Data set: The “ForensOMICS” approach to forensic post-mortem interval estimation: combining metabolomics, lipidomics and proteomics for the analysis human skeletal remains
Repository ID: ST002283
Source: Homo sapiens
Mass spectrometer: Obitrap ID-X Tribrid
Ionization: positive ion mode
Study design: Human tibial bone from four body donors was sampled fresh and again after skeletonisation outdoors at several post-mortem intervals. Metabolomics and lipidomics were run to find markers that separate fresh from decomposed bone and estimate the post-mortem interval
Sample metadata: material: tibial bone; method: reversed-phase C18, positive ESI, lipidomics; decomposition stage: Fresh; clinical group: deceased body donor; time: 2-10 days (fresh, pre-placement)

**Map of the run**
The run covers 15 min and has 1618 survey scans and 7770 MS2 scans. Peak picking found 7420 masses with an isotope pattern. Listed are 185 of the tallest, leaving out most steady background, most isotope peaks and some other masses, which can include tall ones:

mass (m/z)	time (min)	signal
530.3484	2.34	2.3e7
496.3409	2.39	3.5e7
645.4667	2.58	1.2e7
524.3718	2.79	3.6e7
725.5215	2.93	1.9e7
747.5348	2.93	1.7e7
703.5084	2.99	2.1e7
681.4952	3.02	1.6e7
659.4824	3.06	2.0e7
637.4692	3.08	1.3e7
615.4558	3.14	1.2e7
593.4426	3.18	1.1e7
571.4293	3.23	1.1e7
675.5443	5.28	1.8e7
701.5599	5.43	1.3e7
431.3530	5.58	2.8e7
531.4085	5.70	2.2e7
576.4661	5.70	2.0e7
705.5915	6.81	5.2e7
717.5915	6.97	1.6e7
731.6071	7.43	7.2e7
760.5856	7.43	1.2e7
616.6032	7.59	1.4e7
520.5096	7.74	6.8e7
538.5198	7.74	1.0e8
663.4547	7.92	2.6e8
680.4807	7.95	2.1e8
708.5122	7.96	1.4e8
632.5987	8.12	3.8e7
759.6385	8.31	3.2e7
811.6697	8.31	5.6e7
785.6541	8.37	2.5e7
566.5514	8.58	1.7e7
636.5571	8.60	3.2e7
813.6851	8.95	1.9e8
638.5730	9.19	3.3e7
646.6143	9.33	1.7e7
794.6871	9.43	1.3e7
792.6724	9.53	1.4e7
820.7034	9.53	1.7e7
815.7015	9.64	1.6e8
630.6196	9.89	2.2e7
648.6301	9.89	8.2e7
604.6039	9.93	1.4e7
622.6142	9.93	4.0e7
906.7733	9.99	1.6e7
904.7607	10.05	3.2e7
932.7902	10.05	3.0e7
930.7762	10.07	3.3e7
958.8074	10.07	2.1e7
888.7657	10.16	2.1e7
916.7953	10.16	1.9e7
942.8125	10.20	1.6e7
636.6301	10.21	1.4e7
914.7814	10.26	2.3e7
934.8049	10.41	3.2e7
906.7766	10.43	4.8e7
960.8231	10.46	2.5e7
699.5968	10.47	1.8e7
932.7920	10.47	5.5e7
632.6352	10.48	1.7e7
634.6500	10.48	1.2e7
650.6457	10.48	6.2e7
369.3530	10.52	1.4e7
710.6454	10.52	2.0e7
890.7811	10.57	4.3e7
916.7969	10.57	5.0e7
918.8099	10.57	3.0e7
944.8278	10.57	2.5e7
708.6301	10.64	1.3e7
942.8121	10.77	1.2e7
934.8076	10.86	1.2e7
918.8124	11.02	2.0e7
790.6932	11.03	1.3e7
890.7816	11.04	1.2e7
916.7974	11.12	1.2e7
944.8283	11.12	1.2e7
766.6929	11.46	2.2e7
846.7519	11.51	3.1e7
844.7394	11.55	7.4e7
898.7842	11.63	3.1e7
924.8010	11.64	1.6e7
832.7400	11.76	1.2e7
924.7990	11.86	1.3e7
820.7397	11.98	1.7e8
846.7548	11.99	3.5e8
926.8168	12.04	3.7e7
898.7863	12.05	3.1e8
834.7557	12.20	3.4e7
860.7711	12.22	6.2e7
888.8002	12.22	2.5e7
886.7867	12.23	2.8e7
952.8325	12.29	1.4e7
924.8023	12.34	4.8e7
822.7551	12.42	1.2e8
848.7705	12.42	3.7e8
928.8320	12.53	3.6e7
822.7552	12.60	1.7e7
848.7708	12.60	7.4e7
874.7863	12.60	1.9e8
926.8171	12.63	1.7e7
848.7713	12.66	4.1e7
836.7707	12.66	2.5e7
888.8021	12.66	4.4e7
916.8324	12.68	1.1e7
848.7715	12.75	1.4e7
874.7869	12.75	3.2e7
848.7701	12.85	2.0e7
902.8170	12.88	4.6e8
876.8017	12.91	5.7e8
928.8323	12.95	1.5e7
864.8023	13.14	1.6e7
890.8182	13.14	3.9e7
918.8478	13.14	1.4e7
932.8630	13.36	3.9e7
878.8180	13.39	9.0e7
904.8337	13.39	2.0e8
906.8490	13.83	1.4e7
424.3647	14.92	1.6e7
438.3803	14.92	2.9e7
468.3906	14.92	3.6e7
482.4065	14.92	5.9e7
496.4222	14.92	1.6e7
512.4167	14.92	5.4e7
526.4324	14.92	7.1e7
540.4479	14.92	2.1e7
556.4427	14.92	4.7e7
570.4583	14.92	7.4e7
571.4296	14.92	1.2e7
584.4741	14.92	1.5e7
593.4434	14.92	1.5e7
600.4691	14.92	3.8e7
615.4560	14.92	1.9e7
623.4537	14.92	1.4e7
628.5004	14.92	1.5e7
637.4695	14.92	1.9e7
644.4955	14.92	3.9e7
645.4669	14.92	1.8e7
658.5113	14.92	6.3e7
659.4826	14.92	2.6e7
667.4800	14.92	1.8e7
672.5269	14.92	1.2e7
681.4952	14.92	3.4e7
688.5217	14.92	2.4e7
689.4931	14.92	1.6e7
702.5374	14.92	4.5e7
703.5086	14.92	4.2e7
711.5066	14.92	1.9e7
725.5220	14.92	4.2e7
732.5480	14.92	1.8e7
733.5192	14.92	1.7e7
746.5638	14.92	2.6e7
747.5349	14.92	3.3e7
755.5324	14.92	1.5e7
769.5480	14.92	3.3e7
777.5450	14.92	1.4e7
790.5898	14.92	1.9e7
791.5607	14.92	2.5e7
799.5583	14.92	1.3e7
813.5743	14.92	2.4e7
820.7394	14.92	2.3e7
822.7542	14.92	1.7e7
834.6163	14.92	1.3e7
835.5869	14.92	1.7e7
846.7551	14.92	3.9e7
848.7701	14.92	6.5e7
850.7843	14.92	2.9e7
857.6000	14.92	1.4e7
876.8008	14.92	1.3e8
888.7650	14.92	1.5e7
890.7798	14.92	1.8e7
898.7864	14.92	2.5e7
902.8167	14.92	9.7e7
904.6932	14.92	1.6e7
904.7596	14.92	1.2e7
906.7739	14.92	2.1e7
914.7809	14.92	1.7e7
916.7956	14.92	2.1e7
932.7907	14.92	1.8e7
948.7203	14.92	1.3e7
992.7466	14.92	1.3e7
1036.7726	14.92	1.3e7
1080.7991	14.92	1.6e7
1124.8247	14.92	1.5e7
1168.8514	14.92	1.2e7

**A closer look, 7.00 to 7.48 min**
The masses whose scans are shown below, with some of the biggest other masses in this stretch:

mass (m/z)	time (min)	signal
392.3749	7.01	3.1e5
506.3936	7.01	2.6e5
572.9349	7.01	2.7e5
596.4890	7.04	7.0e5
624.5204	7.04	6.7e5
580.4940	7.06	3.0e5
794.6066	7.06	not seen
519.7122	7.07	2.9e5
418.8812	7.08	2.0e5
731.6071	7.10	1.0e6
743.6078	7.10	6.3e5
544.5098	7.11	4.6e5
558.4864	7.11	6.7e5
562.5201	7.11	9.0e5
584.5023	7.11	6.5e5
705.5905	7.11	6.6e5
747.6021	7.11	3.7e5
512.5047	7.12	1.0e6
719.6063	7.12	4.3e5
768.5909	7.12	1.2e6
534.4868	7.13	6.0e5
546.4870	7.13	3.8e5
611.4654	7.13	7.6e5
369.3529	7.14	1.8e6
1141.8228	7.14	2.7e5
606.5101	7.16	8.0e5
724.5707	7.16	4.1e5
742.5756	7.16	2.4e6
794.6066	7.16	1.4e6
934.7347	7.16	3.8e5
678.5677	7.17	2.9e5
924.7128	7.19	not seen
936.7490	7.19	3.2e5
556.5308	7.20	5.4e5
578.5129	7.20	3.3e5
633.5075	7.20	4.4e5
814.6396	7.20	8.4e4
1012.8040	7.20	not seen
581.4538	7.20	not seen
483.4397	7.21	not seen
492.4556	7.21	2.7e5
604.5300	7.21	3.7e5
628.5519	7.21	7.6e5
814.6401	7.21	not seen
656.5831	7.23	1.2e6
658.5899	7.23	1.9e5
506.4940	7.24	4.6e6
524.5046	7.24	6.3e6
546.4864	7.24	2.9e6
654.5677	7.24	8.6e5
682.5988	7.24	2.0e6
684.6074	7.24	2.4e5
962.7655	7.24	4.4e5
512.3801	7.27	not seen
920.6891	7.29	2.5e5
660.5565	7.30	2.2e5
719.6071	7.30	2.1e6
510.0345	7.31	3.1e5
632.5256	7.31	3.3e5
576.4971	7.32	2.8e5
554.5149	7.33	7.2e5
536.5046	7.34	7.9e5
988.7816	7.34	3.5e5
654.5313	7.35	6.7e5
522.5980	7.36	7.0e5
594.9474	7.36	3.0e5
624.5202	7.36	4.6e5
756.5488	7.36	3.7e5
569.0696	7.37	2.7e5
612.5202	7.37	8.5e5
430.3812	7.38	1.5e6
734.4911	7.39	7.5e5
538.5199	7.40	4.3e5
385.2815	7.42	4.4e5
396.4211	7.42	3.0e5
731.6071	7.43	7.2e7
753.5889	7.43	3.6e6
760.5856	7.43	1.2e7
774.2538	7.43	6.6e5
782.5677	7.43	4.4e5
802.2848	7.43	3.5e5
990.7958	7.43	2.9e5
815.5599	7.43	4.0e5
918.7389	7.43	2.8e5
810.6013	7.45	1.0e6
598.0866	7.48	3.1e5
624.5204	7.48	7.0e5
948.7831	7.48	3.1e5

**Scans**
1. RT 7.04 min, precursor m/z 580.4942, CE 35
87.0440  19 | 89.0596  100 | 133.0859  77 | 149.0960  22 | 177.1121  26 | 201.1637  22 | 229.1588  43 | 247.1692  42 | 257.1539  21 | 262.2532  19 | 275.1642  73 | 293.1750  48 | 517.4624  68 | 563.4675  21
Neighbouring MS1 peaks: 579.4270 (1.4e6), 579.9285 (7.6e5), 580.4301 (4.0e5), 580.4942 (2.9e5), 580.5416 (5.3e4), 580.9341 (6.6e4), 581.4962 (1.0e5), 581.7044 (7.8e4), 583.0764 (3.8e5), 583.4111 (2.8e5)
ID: C35H66NO5+; most likely C35H62O5 as [M+NH4]+. No structure assigned. Confidence 0.95.
Peak formulas, by exact mass:
563.4675 C35H63O5+ loss of NH3
517.4624 C34H61O3+ loss of CH5NO2
293.1750 C17H25O4+
275.1642 C17H23O3+
262.2532 C18H32N+
257.1539 C17H21O2+
247.1692 C16H23O2+
229.1588 C16H21O+
201.1637 C15H21+
149.0960 C10H13O+
87.0440 C4H7O2+

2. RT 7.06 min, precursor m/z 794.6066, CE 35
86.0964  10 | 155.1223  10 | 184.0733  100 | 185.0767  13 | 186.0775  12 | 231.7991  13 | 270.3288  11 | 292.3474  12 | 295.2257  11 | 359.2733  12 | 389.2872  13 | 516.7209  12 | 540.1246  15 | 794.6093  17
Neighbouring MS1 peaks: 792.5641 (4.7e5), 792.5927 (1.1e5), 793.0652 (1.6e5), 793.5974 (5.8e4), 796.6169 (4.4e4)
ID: Level 3: PC O-38:5 | C46H84NO7P | [M+H]+.
Peak formulas, by exact mass:
794.6093 C46H85NO7P+ precursor
359.2733 C27H35+
295.2257 C18H31O3+
184.0733 C5H15NO4P+
86.0964 C5H12N+

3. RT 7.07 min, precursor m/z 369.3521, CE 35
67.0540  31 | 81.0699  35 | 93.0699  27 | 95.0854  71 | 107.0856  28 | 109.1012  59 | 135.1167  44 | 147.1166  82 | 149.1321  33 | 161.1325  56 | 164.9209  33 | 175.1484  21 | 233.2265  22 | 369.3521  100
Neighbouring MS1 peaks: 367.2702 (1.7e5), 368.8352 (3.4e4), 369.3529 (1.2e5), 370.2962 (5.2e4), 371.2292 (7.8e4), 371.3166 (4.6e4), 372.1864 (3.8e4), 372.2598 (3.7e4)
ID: The ion is C27H45+. Confidence 1.00.
Peak formulas, by exact mass:
369.3521 C27H45+ precursor
233.2265 C17H29+
175.1484 C13H19+
161.1325 C12H17+
149.1321 C11H17+
147.1166 C11H15+
135.1167 C10H15+
109.1012 C8H13+
107.0856 C8H11+
95.0854 C7H11+
93.0699 C7H9+
81.0699 C6H9+
67.0540 C5H7+

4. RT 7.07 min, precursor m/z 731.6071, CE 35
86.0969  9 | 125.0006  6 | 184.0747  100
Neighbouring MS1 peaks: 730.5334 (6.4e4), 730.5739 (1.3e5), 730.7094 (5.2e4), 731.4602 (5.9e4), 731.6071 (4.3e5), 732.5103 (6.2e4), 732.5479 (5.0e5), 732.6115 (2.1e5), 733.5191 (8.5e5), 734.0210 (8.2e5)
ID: sphingomyelin; SM 36:1;O2; C41H83N2O6P; [M+H]+.
Peak formulas, by exact mass:
184.0747 C12H10NO+
125.0006 C2H6O4P+
86.0969 C5H12N+

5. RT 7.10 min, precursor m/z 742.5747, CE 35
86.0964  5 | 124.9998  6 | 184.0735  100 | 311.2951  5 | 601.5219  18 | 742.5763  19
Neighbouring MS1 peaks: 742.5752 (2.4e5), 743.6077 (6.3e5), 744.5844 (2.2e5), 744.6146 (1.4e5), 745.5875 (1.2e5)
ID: [M+H]+ of PC O-34:3, C42H80NO7P (rule-based lipid annotation).
Peak formulas, by exact mass:
742.5763 C42H81NO7P+ precursor
311.2951 C20H39O2+
184.0735 C5H15NO4P+
124.9998 C2H6O4P+
86.0964 C5H12N+

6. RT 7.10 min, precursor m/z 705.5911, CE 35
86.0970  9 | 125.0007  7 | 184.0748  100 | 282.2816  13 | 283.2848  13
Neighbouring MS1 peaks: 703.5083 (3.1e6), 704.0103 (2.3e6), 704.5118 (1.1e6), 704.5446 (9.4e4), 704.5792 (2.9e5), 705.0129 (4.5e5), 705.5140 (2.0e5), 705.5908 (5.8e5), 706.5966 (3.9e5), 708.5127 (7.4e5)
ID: The ion is C39H82N2O6P+. Confidence 1.00.
Peak formulas, by exact mass:
184.0748 C12H10NO+
125.0007 C2H6O4P+
86.0970 C5H12N+

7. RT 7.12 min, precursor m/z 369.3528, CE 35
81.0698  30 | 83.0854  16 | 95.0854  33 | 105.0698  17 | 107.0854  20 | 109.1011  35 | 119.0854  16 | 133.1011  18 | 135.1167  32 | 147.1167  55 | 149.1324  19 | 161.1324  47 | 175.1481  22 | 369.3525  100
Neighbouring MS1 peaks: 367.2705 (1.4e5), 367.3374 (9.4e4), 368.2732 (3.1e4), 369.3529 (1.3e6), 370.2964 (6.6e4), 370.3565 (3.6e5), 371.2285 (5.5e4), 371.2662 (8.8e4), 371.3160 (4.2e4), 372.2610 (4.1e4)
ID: The ion is C27H45+. Confidence 1.00. Likely class: Steroids and steroid derivatives.
Peak formulas, by exact mass:
369.3525 C27H45+ precursor
175.1481 C13H19+
161.1324 C12H17+
149.1324 C11H17+
147.1167 C11H15+
135.1167 C10H15+
119.0854 C9H11+
109.1011 C8H13+
107.0854 C8H11+
105.0698 C8H9+
95.0854 C7H11+
83.0854 C6H11+
81.0698 C6H9+

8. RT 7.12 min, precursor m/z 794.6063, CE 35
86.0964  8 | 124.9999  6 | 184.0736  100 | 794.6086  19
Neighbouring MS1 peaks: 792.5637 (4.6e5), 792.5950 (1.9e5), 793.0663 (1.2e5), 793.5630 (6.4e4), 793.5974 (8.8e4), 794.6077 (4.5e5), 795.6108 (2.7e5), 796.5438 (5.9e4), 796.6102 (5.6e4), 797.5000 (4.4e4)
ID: [M+H]+ of PC O-38:5, C46H84NO7P (rule-based lipid annotation).
Peak formulas, by exact mass:
794.6086 C46H85NO7P+ precursor
184.0736 C5H15NO4P+
124.9999 C2H6O4P+
86.0964 C5H12N+

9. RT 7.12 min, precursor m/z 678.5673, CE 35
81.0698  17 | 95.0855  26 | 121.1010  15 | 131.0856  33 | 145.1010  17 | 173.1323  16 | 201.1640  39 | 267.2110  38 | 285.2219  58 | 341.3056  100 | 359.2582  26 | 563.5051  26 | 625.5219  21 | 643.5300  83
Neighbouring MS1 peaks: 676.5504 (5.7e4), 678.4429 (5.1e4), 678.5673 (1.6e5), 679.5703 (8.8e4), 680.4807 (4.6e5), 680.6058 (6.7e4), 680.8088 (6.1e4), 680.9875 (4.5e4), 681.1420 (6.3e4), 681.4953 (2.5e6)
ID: Best ion formula, uncertain: C41H76NO6+.
Peak formulas, by exact mass:
643.5300 C41H71O5+ loss of H2O + NH3
563.5051 C36H67O4+
359.2582 C23H35O3+
341.3056 C21H41O3+
285.2219 C20H29O+
267.2110 C20H27+
201.1640 C15H21+
173.1323 C13H17+
145.1010 C11H13+
131.0856 C10H11+
121.1010 C9H13+
95.0855 C7H11+
81.0698 C6H9+

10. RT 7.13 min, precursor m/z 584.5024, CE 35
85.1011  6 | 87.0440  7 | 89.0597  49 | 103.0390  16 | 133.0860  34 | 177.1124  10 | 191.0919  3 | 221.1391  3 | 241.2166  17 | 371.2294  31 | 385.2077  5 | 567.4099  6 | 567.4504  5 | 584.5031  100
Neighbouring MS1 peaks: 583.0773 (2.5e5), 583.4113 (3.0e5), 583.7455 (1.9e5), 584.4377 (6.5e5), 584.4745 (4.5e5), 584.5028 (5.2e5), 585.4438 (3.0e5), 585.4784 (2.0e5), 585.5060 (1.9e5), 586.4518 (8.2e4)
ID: Likely the lipid Cer 36:3;O2 (C36H67NO3, [M+Na]+). This ion alone may not settle the call. Confidence 0.74. The spectrum may be mixed.
Peak formulas, by exact mass:
584.5031 C36H67NNaO3+ precursor
241.2166 C15H29O2+
103.0390 C4H7O3+
87.0440 C4H7O2+
85.1011 C6H13+

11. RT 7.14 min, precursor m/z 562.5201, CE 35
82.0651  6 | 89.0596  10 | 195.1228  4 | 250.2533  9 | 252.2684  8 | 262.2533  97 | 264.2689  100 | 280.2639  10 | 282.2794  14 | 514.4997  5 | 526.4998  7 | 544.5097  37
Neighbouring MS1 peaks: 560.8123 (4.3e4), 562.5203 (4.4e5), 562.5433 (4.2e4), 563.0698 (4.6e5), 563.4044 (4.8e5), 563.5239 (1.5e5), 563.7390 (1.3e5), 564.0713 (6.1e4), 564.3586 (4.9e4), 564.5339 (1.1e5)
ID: Comes out with scan 10, and together they fit one molecule, C36H67NO3, as [M+Na]+ there and [M+H]+ here. So this ion is probably C36H68NO3+.
Peak formulas, by exact mass:
544.5097 C36H66NO2+ loss of H2O
526.4998 C36H64NO+ loss of 2 H2O
514.4997 C35H64NO+ loss of CH4O2
282.2794 C18H36NO+
280.2639 C18H34NO+
264.2689 C18H34N+
262.2533 C18H32N+
252.2684 C17H34N+
250.2533 C17H32N+
82.0651 C5H8N+

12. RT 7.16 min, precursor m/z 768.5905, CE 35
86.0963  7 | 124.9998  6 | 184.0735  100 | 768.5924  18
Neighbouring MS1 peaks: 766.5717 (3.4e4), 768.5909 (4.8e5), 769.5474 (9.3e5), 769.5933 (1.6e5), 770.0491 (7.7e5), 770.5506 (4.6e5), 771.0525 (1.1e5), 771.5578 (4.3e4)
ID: The ion is C44H83NO7P+. Confidence 0.96. Likely class: Glycerophospholipids.
Peak formulas, by exact mass:
768.5924 C44H83NO7P+ precursor
184.0735 C5H15NO4P+
124.9998 C2H6O4P+
86.0963 C5H12N+

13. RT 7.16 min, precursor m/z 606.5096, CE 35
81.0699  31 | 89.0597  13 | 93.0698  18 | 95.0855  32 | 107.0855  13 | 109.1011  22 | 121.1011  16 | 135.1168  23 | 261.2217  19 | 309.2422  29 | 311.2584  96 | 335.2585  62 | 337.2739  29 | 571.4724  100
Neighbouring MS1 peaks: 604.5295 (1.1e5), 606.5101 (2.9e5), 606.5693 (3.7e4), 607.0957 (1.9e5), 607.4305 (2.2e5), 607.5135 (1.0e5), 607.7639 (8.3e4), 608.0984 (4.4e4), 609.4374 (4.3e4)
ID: Lipid: DG 34:4 (C37H64O5, [M+NH4]+). Sum composition; the individual chains are not resolved.
Peak formulas, by exact mass:
571.4724 C37H63O4+ loss of H2O + NH3
337.2739 C21H37O3+
335.2585 C21H35O3+
311.2584 C19H35O3+
309.2422 C19H33O3+
261.2217 C18H29O+
135.1168 C10H15+
121.1011 C9H13+
109.1011 C8H13+
107.0855 C8H11+
95.0855 C7H11+
93.0698 C7H9+
81.0699 C6H9+

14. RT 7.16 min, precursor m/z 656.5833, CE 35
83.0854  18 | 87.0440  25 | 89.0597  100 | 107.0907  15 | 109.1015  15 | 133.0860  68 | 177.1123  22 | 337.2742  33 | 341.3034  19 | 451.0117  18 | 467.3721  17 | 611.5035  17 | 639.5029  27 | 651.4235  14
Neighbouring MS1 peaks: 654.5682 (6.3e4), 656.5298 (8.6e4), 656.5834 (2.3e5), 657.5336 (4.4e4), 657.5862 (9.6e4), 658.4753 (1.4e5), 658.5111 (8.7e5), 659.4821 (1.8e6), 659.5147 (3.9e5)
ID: The ion is C39H78NO6+. Confidence 0.92.
Peak formulas, by exact mass:
337.2742 C21H37O3+
109.1015 C8H13+
87.0440 C4H7O2+
83.0854 C6H11+

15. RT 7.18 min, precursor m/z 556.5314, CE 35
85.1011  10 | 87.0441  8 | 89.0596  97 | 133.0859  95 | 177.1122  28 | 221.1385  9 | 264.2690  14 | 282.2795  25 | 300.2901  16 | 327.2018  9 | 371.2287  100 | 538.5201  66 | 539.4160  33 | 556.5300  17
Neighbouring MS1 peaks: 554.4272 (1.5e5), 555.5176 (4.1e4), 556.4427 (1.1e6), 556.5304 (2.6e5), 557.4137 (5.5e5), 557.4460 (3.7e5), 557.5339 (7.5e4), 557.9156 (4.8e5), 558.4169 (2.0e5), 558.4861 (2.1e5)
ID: Best ion formula, uncertain: C34H70NO4+. Confidence 0.66. The spectrum may be mixed.
Peak formulas, by exact mass:
556.5300 C34H70NO4+ precursor
538.5201 C34H68NO3+ loss of H2O
300.2901 C18H38NO2+
282.2795 C18H36NO+
264.2690 C18H34N+
87.0441 C4H7O2+
85.1011 C6H13+

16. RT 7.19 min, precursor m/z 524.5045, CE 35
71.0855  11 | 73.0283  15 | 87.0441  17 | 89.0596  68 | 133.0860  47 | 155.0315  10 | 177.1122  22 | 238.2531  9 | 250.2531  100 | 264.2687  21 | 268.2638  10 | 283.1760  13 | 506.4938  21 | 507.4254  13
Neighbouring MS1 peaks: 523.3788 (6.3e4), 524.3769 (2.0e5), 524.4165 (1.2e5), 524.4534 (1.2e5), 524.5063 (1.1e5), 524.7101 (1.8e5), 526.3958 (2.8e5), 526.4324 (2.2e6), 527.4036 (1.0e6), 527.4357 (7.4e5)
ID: Lipid Cer 33:1;O2 (C33H65NO3, [M+H]+); chains and positions are not fixed. Confidence 0.92.
Peak formulas, by exact mass:
506.4938 C33H64NO2+ loss of H2O
268.2638 C17H34NO+
264.2687 C18H34N+
250.2531 C17H32N+
238.2531 C16H32N+
87.0441 C4H7O2+
73.0283 C3H5O2+
71.0855 C5H11+

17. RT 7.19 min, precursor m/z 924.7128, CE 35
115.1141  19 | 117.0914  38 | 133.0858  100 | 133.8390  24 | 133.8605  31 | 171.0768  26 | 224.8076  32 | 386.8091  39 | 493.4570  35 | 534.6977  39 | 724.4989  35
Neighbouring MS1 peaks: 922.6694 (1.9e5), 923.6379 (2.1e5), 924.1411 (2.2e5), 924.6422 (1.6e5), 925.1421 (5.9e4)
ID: By mass alone: 171.0768 C7H11N2O3+, 117.0914 C6H13O2+.

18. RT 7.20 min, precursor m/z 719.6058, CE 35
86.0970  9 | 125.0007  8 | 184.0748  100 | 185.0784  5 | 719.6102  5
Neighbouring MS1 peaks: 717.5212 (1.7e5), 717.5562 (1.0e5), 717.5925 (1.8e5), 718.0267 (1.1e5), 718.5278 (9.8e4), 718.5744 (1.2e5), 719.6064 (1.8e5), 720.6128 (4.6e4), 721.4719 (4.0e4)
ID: Fragments are those of a sphingomyelin. Mass fits SM 35:0;O2, C40H83N2O6P, as [M+H]+. Only the total of carbons and double bonds is known.
Peak formulas, by exact mass:
719.6102 C40H84N2O6P+ precursor
184.0748 C12H10NO+
125.0007 C2H6O4P+
86.0970 C5H12N+

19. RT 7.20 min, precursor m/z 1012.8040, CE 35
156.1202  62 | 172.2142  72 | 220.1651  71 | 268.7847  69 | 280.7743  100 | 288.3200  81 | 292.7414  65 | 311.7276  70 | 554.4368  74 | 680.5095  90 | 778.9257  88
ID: Best ion formula, uncertain: C58H110NO12+. This scan alone may not settle the call. Much of the strong signal is not assigned to this ion.

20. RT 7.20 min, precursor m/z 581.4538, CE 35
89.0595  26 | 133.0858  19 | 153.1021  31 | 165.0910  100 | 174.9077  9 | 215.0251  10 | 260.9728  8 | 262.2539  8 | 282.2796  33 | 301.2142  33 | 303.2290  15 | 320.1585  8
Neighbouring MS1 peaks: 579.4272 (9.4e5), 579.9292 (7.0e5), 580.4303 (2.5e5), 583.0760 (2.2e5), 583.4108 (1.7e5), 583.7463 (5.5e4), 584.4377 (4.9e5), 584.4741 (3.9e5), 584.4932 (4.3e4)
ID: By mass alone: 153.1021 C8H13N2O+, 89.0595 C4H9O2+. Often a marker: 89.0595 (polyethylene glycol unit); isomers are possible.

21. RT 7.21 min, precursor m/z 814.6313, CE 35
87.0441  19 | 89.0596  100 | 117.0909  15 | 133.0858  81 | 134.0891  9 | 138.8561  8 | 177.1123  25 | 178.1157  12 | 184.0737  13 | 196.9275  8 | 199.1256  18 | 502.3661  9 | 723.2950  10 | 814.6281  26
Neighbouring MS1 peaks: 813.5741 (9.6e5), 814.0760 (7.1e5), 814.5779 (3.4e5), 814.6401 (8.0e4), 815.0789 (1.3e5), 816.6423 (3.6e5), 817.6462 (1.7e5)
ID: By mass alone: 117.0909 C6H13O2+, 89.0596 C4H9O2+, 87.0441 C4H7O2+. Often a marker: 89.0596 (polyethylene glycol unit); isomers are possible.

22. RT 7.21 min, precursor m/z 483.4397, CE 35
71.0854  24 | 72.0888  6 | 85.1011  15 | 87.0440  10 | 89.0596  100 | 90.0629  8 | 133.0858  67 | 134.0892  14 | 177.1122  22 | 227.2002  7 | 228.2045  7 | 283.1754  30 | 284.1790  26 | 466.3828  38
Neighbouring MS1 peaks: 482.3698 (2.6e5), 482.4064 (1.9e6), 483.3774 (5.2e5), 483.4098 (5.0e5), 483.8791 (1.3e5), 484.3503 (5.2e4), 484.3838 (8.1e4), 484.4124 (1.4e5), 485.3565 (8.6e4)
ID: By mass alone: 89.0596 C4H9O2+, 87.0440 C4H7O2+, 85.1011 C6H13+, 71.0854 C5H11+. Often a marker: 89.0596 (polyethylene glycol unit); isomers are possible.

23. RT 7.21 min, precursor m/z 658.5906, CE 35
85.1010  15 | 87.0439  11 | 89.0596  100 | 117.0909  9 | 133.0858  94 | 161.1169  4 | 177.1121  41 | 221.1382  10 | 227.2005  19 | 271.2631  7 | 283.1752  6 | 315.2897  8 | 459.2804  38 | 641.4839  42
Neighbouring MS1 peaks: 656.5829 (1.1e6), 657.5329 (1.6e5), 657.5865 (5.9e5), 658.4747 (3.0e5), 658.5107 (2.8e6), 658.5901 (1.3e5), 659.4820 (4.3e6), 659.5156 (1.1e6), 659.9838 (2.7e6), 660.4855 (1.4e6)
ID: Best ion formula, uncertain: C39H78NO6+. The selected precursor is its M+2 isotope peak. Confidence 0.53. The spectrum may be mixed.

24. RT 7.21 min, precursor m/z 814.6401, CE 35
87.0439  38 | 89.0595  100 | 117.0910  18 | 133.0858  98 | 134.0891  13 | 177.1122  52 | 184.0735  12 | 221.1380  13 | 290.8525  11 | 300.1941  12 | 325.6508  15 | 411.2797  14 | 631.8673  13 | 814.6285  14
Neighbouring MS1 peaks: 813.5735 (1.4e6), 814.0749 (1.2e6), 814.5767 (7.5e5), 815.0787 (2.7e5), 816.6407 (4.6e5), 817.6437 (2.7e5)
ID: By mass alone: 117.0910 C6H13O2+, 89.0595 C4H9O2+, 87.0439 C4H7O2+. Often a marker: 89.0595 (polyethylene glycol unit); isomers are possible.

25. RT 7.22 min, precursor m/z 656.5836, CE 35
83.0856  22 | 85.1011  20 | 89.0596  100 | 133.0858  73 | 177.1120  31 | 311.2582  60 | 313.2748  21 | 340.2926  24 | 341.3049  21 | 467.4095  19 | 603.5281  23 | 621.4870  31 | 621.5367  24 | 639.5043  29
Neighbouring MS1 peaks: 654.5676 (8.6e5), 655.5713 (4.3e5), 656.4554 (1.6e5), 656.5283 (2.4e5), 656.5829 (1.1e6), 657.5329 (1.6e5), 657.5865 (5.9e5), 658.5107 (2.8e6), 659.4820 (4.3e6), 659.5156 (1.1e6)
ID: Best ion formula, uncertain: C39H78NO6+. Confidence 0.54.
Peak formulas, by exact mass:
467.4095 C29H55O4+
341.3049 C21H41O3+
313.2748 C19H37O3+
311.2582 C19H35O3+
85.1011 C6H13+
83.0856 C6H11+

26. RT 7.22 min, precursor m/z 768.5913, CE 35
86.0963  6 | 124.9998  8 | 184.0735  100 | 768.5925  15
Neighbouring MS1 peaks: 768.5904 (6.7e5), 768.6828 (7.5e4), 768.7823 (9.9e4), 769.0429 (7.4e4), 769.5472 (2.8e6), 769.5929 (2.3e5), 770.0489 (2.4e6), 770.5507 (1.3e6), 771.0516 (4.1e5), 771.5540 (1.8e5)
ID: [M+H]+ of PC O-36:4, C44H82NO7P (rule-based lipid annotation). Only the total of carbons and double bonds is known.
Peak formulas, by exact mass:
768.5925 C44H83NO7P+ precursor
184.0735 C5H15NO4P+
124.9998 C2H6O4P+
86.0963 C5H12N+

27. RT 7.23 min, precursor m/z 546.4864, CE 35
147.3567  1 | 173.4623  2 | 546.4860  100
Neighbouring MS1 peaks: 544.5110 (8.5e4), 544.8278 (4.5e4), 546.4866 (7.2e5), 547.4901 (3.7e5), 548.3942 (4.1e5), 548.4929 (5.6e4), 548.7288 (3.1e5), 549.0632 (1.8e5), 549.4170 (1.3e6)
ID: Elutes with scan 16, and together they fit one molecule, C33H65NO3, as [M+H]+ there and [M+Na]+ here. So this ion is probably C33H65NNaO3+.

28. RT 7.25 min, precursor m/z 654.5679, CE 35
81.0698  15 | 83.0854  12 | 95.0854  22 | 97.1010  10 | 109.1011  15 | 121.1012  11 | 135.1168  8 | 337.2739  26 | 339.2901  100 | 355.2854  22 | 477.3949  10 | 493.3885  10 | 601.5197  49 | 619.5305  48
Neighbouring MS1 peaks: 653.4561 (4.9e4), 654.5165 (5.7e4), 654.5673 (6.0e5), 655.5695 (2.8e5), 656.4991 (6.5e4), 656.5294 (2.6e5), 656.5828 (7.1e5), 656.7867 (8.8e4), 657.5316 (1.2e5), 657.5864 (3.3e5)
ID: Best ion formula, uncertain: C39H76NO6+.
Peak formulas, by exact mass:
619.5305 C39H71O5+ loss of H2O + NH3
601.5197 C39H69O4+ loss of 2 H2O + NH3
355.2854 C21H39O4+
339.2901 C21H39O3+
337.2739 C21H37O3+
135.1168 C10H15+
121.1012 C9H13+
109.1011 C8H13+
97.1010 C7H13+
95.0854 C7H11+
83.0854 C6H11+
81.0698 C6H9+

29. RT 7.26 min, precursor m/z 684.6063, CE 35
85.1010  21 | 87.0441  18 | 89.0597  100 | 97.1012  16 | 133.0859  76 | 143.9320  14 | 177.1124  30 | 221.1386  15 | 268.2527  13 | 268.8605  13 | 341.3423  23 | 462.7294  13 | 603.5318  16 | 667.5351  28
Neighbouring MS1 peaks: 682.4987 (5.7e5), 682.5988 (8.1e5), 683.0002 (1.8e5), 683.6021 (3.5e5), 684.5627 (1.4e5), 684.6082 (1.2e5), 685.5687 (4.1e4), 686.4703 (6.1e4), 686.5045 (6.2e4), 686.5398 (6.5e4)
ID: By mass alone: 97.1012 C7H13+, 89.0597 C4H9O2+, 87.0441 C4H7O2+, 85.1010 C6H13+. Often a marker: 89.0597 (polyethylene glycol unit); isomers are possible. The spectrum may be mixed.

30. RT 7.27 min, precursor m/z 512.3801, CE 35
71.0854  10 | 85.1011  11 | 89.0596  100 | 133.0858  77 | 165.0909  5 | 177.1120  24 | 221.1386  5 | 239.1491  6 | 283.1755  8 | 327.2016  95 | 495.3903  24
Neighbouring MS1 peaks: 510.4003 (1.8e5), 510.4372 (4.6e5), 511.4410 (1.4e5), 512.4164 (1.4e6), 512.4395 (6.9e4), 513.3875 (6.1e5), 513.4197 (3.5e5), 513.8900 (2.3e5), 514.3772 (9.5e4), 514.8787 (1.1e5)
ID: Formula candidates: C25H54NO9+ 0.74. The first would be C25H50O9 as [M+NH4]+. If C25H54NO9+: assigned ions: 327.2016 C14H31O8+, 283.1755 C12H27O7+, 239.1491 C10H23O6+, 221.1386 C10H21O5+, 177.1120 C8H17O4+, 165.0909 C10H13O2+, 89.0596 C4H9O2+, 85.1011 C6H13+, 71.0854 C5H11+.

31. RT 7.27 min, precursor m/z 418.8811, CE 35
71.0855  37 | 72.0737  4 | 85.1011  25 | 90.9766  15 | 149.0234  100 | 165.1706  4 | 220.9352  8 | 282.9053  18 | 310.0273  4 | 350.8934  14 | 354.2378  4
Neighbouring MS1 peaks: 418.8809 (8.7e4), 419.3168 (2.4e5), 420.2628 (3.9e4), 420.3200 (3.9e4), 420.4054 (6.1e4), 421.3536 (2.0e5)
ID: By mass alone: 85.1011 C6H13+, 71.0855 C5H11+. The spectrum may be mixed.

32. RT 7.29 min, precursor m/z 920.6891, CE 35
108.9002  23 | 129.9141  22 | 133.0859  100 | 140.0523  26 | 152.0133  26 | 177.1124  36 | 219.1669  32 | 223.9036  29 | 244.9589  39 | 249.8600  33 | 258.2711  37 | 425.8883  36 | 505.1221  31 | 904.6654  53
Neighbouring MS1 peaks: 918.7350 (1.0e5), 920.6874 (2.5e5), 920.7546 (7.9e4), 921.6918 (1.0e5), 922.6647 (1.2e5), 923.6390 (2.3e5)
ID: No annotation.

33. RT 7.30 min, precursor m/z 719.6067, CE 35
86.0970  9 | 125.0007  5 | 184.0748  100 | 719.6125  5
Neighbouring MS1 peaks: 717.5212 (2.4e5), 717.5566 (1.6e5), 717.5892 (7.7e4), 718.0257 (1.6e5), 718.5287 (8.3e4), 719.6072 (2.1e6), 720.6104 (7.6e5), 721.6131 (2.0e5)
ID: C40H84N2O6P+; most likely C40H83N2O6P as [M+H]+. No structure assigned. Confidence 0.89.
Peak formulas, by exact mass:
719.6125 C40H84N2O6P+ precursor
184.0748 C12H10NO+
125.0007 C2H6O4P+
86.0970 C5H12N+

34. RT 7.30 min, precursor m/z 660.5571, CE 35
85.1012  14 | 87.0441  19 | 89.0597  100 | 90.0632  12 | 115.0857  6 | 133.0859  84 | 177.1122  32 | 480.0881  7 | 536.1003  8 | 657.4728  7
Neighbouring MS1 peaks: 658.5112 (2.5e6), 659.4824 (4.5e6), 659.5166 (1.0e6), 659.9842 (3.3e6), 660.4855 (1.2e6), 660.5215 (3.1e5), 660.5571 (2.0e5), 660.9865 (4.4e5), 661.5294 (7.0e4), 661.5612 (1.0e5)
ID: Best ion formula, uncertain: C41H74NO5+. This ion alone may not settle the call. Confidence 0.63. The spectrum may be mixed.
Peak formulas, by exact mass:
87.0441 C4H7O2+
85.1012 C6H13+

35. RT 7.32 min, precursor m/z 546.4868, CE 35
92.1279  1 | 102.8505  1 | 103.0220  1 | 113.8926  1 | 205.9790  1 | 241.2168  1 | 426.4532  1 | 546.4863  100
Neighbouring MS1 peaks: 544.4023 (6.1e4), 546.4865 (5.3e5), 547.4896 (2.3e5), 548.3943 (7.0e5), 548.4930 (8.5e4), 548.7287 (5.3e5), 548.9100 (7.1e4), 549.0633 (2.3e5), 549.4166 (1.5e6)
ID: Appears at about the same time as scan 16, and together they fit one molecule, C33H65NO3, as [M+H]+ there and [M+Na]+ here. The ion is then C33H65NNaO3+.

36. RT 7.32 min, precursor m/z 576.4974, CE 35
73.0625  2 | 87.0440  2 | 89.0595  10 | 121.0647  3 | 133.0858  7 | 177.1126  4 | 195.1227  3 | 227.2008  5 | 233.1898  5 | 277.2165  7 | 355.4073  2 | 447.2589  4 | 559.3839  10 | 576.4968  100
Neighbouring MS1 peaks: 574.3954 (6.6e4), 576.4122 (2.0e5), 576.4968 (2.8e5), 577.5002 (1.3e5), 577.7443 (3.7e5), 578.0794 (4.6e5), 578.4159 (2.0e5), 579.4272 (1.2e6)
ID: Likely the lipid Cer 34:1;O3 (C34H67NO4, [M+Na]+). This ion alone may not settle the call. Confidence 0.88.
Peak formulas, by exact mass:
576.4968 C34H67NNaO4+ precursor
277.2165 C18H29O2+
233.1898 C16H25O+
227.2008 C14H27O2+
121.0647 C8H9O+
87.0440 C4H7O2+

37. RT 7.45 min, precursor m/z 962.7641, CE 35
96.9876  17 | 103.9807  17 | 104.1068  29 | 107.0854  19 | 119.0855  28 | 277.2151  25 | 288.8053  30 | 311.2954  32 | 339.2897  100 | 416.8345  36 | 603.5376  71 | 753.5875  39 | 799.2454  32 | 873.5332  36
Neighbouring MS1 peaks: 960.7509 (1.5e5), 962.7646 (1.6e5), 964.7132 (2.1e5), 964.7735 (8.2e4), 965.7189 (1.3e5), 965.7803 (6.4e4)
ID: By mass alone: 119.0855 C9H11+, 107.0854 C8H11+, 104.1068 C5H14NO+. Often a marker: 104.1068 (choline); isomers are possible.

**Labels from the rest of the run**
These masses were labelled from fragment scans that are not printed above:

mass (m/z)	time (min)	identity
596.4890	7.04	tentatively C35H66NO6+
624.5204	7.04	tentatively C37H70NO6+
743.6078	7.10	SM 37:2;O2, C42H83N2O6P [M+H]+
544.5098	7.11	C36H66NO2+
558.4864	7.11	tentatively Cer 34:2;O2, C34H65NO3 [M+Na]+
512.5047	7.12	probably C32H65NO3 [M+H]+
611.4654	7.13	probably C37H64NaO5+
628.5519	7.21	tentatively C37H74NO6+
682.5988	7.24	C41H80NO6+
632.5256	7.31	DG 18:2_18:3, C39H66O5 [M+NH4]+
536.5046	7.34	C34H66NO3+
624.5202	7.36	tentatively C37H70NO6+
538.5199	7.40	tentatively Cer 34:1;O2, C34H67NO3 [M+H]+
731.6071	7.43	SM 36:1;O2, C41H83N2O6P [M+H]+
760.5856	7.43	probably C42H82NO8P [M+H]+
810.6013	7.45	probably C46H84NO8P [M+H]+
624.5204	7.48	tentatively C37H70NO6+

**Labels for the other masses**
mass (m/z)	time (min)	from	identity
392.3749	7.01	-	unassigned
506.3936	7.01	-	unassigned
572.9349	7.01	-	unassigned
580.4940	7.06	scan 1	probably C35H62O5 [M+NH4]+
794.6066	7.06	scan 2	PC O-38:5, C46H84NO7P [M+H]+ (not in the survey scan, so doubtful)
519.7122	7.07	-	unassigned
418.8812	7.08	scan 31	unassigned
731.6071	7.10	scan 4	SM 36:1;O2, C41H83N2O6P [M+H]+
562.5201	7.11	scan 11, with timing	probably [M+H]+ of the molecule that gives 584.5023 (likely Cer 36:3;O2)
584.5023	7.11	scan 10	likely Cer 36:3;O2, C36H67NO3 [M+Na]+ (the spectrum may be mixed)
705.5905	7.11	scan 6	C39H82N2O6P+
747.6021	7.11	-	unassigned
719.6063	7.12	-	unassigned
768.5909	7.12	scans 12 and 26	PC O-36:4, C44H82NO7P [M+H]+
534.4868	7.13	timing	probably [M+Na]+ of the molecule that gives 512.5047 (C32H65NO3)
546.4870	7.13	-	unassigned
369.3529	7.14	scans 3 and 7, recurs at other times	C27H45+ (perhaps background, or a peak's tail)
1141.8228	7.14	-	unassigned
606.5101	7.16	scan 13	DG 34:4, C37H64O5 [M+NH4]+
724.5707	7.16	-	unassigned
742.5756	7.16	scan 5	PC O-34:3, C42H80NO7P [M+H]+
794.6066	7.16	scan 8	PC O-38:5, C46H84NO7P [M+H]+
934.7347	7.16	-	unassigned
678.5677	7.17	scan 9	tentatively C41H76NO6+
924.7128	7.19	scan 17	unassigned
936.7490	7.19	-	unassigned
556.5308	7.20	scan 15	tentatively C34H70NO4+ (the spectrum may be mixed)
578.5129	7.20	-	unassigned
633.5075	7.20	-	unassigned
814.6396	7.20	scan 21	unassigned
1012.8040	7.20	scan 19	tentatively C58H110NO12+ (the spectrum may be mixed) (not in the survey scan, so doubtful)
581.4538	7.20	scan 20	unassigned
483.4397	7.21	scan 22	unassigned
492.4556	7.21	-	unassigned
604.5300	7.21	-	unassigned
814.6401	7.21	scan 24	unassigned
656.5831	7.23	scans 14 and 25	C39H78NO6+
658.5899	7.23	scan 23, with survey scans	probably an isotope peak of 656.5831
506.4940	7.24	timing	probably [M+H-H2O]+ of the molecule that gives 524.5046 (Cer 33:1;O2)
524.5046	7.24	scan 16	Cer 33:1;O2, C33H65NO3 [M+H]+
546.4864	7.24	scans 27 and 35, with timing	probably [M+Na]+ of the molecule that gives 524.5046 (Cer 33:1;O2)
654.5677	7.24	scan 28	tentatively C39H76NO6+
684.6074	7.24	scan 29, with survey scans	probably an isotope peak of 682.5988
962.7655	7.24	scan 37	unassigned
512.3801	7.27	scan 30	unassigned
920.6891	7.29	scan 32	unassigned
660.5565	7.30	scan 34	tentatively C41H74NO5+ (the spectrum may be mixed)
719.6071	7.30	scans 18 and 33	SM 35:0;O2, C40H83N2O6P [M+H]+
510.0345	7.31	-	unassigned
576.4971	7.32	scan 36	likely Cer 34:1;O3, C34H67NO4 [M+Na]+
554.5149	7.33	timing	probably [M+H]+ of the molecule that gives 576.4971 (likely Cer 34:1;O3)
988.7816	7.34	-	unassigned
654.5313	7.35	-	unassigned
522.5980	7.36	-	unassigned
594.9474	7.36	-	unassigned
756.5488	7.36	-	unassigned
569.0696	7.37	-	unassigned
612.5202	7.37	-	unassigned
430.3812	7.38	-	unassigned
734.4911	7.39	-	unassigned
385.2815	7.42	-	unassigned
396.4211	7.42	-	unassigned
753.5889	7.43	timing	probably [M+Na]+ of the molecule that gives 731.6071 (SM 36:1;O2)
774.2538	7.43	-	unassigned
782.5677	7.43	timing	probably [M+Na]+ of the molecule that gives 760.5856 (C42H82NO8P)
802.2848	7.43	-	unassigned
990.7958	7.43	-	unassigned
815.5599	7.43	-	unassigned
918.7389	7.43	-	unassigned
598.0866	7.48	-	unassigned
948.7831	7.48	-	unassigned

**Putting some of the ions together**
- At 7.11 min, 2 masses probably come from one molecule, likely Cer 36:3;O2 (C36H67NO3): 584.5023 [M+Na]+ and 562.5201 [M+H]+.
- At 7.12 min, 2 masses probably come from one molecule, C32H65NO3: 512.5047 [M+H]+ and 534.4868 [M+Na]+.
- At 7.24 min, 3 masses probably come from one molecule, Cer 33:1;O2 (C33H65NO3): 524.5046 [M+H]+, 546.4864 [M+Na]+ and 506.4940 [M+H-H2O]+.
- At 7.32 min, 2 masses probably come from one molecule, likely Cer 34:1;O3 (C34H67NO4): 576.4971 [M+Na]+ and 554.5149 [M+H]+.
- At 7.43 min, 2 masses probably come from one molecule, SM 36:1;O2 (C41H83N2O6P): 731.6071 [M+H]+ and 753.5889 [M+Na]+.
- At 7.43 min, 2 masses probably come from one molecule, C42H82NO8P: 760.5856 [M+H]+ and 782.5677 [M+Na]+.